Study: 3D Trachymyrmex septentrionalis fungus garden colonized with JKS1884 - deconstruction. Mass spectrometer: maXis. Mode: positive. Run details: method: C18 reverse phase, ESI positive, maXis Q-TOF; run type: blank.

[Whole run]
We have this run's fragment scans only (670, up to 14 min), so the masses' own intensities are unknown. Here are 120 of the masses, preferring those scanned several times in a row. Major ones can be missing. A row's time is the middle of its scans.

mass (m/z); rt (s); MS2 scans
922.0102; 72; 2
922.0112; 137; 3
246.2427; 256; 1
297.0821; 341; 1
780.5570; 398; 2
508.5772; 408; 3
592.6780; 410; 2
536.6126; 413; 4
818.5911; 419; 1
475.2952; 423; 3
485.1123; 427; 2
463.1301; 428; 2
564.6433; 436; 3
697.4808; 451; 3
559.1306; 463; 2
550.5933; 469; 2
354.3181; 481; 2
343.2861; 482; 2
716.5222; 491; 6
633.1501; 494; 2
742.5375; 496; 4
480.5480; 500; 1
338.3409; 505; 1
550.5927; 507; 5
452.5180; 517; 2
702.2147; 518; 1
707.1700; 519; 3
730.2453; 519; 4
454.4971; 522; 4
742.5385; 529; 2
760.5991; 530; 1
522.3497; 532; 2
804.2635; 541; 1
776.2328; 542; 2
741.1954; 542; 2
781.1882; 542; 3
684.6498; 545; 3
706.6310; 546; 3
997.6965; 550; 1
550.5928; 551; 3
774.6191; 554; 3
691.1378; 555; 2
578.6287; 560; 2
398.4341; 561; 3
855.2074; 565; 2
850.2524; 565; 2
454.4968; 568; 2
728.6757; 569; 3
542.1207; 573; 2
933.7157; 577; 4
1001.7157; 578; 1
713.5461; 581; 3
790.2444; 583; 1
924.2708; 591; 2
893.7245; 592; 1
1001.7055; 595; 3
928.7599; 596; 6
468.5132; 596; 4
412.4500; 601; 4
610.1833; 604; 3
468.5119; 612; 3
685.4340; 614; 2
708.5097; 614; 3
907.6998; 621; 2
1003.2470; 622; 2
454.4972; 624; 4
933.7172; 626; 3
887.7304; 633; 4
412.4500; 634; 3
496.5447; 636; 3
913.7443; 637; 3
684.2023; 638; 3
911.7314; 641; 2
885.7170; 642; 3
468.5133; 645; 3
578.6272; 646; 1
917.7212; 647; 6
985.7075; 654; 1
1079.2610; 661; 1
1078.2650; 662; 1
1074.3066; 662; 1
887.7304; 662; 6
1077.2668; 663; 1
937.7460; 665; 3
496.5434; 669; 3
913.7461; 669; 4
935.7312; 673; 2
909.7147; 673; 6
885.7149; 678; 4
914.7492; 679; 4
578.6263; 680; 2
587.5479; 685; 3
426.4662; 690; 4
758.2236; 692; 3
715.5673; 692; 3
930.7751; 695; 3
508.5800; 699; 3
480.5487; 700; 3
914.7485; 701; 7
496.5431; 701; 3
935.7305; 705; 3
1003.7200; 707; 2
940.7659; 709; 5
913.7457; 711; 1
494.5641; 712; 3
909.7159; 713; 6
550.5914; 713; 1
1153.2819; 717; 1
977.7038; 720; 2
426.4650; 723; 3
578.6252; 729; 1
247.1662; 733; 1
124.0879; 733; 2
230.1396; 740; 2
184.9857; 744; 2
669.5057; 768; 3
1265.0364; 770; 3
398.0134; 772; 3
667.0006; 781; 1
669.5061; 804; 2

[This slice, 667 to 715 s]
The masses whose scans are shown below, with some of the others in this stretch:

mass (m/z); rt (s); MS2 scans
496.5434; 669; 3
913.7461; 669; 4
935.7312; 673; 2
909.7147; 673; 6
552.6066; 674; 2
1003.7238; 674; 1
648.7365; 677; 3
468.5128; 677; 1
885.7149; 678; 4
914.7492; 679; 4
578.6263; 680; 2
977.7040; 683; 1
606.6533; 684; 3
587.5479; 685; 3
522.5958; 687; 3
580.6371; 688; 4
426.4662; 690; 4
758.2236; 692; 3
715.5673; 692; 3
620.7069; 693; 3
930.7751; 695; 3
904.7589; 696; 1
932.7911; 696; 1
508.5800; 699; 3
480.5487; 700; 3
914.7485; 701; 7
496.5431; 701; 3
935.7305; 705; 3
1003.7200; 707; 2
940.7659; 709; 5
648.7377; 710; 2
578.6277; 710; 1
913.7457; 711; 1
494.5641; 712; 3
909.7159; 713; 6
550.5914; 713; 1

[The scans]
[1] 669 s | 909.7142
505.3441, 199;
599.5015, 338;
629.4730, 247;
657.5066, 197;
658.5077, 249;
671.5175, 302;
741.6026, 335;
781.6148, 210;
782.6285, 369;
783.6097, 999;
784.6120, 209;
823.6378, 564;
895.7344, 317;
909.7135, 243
Tentative composition C55H98NaO8+. A better scan would help confirm this.

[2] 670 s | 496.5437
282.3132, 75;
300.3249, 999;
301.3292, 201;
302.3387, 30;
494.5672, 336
Tentative composition C33H70NO+. A better scan would help confirm this.

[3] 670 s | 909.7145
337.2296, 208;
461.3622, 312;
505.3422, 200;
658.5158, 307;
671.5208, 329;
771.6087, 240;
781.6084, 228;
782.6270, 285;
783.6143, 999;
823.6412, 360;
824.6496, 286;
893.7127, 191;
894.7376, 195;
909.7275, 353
Tentative composition C55H98NaO8+.
Assigned peaks:
671.5208 C40H72NaO6+
771.6087 C46H84NaO7+
823.6412 C50H88NaO7+ (loss of C5H10O)
909.7275 C55H98NaO8+ (precursor)

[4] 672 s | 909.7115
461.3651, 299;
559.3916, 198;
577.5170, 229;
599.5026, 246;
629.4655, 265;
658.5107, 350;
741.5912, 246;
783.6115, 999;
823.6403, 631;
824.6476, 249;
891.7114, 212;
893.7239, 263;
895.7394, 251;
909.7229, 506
Tentative composition C55H98NaO8+.
Assigned peaks:
461.3651 C29H49O4+
823.6403 C50H88NaO7+ (loss of C5H10O)
824.6476 C50H89NaO7+•
891.7114 C55H96NaO7+ (loss of H2O)
909.7229 C55H98NaO8+ (precursor)

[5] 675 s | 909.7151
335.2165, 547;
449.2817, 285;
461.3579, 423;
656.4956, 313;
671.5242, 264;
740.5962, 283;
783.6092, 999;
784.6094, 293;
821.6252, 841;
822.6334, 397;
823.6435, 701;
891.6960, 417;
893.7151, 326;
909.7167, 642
Tentative composition C55H98NaO8+.
Assigned peaks:
783.6092 C47H84NaO7+
821.6252 C50H86NaO7+ (loss of C5H12O)
822.6334 C50H87NaO7+•
909.7167 C55H98NaO8+ (precursor)

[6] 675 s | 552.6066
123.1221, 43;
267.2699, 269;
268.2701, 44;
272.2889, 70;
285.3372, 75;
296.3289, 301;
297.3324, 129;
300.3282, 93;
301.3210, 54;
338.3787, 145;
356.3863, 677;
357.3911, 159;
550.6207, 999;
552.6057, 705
Tentative composition C37H78NO+.

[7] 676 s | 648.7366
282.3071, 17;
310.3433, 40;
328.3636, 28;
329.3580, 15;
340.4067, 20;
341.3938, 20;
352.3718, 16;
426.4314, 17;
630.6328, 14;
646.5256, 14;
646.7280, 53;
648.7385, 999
Tentative composition C45H94N+. A better scan would help confirm this.

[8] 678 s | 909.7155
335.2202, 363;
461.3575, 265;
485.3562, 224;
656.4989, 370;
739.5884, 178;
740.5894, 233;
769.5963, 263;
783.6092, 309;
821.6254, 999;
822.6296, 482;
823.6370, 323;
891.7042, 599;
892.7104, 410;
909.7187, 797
Tentative composition C55H98NaO8+.
Assigned peaks:
335.2202 C18H32NaO4+
783.6092 C47H84NaO7+
821.6254 C50H86NaO7+ (loss of C5H12O)
891.7042 C55H96NaO7+ (loss of H2O)
892.7104 C55H97NaO7+•
909.7187 C55H98NaO8+ (precursor)

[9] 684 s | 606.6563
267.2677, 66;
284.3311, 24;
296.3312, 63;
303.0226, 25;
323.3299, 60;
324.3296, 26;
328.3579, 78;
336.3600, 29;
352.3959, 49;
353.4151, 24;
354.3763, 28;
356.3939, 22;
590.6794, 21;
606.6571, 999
Ranked ion formulas (unconfirmed): C41H84NO+, score 0.25.

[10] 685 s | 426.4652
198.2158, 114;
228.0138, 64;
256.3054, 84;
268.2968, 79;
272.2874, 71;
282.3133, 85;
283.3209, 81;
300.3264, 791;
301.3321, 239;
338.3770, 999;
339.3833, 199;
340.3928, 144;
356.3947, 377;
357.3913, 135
Tentative composition C28H60NO+. A better scan would help confirm this.
Assigned peaks:
300.3264 C19H42NO+
338.3770 C23H48N+ (loss of C5H12O)
340.3928 C23H50N+ (loss of C5H10O)

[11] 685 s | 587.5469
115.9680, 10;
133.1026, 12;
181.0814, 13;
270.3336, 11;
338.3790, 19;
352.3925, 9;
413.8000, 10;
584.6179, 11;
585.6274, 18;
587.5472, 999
The ion is C36H72N2NaO2+. Another ion of the same compound would help confirm this.

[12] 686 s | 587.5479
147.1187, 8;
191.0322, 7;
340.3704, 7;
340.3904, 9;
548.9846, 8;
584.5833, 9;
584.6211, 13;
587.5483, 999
The ion is C36H72N2NaO2+. Another ion of the same compound would help confirm this.

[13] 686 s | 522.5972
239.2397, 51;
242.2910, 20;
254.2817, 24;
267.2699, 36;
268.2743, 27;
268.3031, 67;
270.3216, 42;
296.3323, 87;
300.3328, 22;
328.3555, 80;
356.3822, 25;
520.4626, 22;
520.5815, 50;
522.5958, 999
Tentative composition C36H76N+.

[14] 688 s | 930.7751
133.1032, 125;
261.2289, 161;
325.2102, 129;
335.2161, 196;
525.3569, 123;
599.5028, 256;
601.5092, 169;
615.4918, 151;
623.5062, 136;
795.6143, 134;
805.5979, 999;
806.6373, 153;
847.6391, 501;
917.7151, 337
Tentative composition C57H104NO8+. Some main peaks are unassigned, so the spectrum may be mixed.

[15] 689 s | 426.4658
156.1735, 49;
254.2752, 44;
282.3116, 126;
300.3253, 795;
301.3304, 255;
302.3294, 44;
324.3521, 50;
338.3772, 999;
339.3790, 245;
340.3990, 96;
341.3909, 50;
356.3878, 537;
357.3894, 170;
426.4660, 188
Tentative composition C28H60NO+. A better scan would help confirm this.
Assigned peaks:
300.3253 C19H42NO+
338.3772 C23H48N+ (loss of C5H12O)
356.3878 C23H50NO+ (loss of C5H10)
426.4660 C28H60NO+ (precursor)

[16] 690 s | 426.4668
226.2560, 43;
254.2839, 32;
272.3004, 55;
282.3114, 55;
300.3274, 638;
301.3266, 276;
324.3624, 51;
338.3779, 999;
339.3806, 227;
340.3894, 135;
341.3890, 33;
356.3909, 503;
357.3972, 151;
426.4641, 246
Tentative composition C28H60NO+. A better scan would help confirm this.
Assigned peaks:
300.3274 C19H42NO+
324.3624 C22H46N+
338.3779 C23H48N+ (loss of C5H12O)
356.3909 C23H50NO+ (loss of C5H10)
426.4641 C28H60NO+ (precursor)

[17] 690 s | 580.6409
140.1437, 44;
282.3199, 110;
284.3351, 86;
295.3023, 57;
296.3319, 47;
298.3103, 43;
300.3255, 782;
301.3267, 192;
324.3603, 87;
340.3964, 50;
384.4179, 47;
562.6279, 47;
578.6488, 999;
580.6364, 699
Tentative composition C39H82NO+. A better scan would help confirm this.

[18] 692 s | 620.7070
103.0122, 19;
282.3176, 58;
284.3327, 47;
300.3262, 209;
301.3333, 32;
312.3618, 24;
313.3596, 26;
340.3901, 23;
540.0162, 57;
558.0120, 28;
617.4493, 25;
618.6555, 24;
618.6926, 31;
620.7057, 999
Likely inorganic or metal-containing ion. A better scan would help confirm this.

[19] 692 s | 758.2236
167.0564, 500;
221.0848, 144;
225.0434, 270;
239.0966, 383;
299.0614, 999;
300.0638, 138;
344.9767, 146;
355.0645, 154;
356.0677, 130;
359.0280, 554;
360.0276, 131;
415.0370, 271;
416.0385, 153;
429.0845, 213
Likely siloxane background ion.

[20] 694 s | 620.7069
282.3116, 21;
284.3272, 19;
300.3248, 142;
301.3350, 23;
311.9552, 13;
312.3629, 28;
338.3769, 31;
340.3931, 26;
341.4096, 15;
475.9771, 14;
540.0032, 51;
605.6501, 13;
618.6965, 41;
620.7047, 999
Likely inorganic or metal-containing ion. A better scan would help confirm this.

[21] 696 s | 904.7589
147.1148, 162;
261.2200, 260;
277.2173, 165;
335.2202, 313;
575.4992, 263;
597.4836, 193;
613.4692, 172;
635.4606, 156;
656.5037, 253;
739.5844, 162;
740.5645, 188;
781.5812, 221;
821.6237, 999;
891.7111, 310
Tentative composition C55H102NO8+. Another ion of the same compound would help confirm this. Some main peaks are unassigned, so the spectrum may be mixed.

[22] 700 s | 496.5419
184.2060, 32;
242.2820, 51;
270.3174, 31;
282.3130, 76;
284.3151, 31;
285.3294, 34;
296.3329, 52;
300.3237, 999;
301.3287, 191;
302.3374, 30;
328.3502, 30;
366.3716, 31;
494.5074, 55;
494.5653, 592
Tentative composition C33H70NO+. A better scan would help confirm this.

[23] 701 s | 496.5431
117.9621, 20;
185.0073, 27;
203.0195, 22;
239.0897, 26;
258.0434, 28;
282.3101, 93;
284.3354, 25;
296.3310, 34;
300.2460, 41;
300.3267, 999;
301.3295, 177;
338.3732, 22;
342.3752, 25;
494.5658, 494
The ion is C33H70NO+. A better scan would help confirm this.
Assigned peaks:
300.3267 C19H42NO+

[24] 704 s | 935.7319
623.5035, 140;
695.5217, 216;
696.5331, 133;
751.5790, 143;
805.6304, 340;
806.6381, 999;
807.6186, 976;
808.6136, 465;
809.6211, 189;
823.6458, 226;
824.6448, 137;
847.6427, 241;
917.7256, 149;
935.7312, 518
Tentative composition C57H100NaO8+.
Assigned peaks:
695.5217 C42H72NaO6+
805.6304 C50H86NaO6+
806.6381 C50H87NaO6+•
847.6427 C52H88NaO7+ (loss of C5H12O)
917.7256 C57H98NaO7+ (loss of H2O)
935.7312 C57H100NaO8+ (precursor)

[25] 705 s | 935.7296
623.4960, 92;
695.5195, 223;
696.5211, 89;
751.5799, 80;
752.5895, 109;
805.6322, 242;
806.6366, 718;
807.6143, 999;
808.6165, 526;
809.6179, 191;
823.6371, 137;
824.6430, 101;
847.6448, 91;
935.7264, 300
Tentative composition C57H100NaO8+.
Assigned peaks:
695.5195 C42H72NaO6+
805.6322 C50H86NaO6+
806.6366 C50H87NaO6+•
807.6143 C49H84NaO7+
808.6165 C49H85NaO7+•
847.6448 C52H88NaO7+ (loss of C5H12O)
935.7264 C57H100NaO8+ (precursor)

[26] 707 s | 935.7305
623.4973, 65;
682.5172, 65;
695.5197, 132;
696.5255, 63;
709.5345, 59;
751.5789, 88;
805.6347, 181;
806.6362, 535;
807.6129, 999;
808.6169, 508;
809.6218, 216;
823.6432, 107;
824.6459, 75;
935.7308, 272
Tentative composition C57H100NaO8+.
Assigned peaks:
695.5197 C42H72NaO6+
805.6347 C50H86NaO6+
807.6129 C49H84NaO7+
808.6169 C49H85NaO7+•
935.7308 C57H100NaO8+ (precursor)

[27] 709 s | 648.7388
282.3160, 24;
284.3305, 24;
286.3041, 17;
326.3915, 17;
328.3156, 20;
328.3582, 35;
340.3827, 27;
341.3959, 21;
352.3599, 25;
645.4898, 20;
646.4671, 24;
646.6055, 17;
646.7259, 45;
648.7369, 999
Tentative composition C45H94N+. A better scan would help confirm this.

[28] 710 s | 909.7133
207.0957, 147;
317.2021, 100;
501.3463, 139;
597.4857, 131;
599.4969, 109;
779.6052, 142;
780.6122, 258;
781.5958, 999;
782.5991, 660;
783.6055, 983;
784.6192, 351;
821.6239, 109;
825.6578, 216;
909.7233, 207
Tentative composition C55H98NaO8+. A better scan would help confirm this.

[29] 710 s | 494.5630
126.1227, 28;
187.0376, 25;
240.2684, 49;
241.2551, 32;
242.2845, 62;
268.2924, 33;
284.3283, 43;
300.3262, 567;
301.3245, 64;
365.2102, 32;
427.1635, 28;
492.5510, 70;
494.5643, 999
Tentative composition C34H72N+. A better scan would help confirm this.

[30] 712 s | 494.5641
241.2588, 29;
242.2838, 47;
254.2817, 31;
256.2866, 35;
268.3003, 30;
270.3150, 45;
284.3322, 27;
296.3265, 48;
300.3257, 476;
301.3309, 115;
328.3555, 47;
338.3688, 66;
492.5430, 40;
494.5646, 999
Tentative composition C34H72N+. A better scan would help confirm this.

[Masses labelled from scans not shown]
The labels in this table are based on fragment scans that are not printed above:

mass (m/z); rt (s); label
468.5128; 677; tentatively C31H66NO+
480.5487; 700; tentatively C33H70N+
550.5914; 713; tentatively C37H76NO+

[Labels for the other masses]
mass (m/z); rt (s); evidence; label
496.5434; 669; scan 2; tentatively C33H70NO+
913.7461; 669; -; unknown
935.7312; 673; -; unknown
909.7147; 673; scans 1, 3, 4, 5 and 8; tentatively C55H98NaO8+
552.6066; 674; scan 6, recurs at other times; tentatively C37H78NO+ (perhaps background, or a peak's tail)
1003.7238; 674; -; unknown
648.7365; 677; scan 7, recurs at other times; tentatively C45H94N+ (perhaps background, or a peak's tail)
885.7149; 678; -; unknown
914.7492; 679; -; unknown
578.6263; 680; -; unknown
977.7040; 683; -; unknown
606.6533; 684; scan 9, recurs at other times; unknown (perhaps background, or a peak's tail)
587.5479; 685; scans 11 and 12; probably C36H72N2NaO2+
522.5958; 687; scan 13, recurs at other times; tentatively C36H76N+ (perhaps background, or a peak's tail)
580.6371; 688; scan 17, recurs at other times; tentatively C39H82NO+ (perhaps background, or a peak's tail)
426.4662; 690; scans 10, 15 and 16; tentatively C28H60NO+
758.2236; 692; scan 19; probably a siloxane background ion
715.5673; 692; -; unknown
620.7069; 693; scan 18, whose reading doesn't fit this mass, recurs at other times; unknown (perhaps background, or a peak's tail)
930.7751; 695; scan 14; tentatively C57H104NO8+ (the spectrum may be mixed)
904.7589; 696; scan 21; tentatively C55H102NO8+ (the spectrum may be mixed)
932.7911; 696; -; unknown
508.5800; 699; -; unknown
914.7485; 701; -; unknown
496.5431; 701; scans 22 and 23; tentatively C33H70NO+
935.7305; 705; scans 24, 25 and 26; tentatively C57H100NaO8+
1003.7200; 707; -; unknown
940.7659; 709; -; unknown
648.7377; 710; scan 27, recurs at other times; tentatively C45H94N+ (perhaps background, or a peak's tail)
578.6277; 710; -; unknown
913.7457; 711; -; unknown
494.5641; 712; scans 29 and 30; tentatively C34H72N+
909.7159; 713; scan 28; tentatively C55H98NaO8+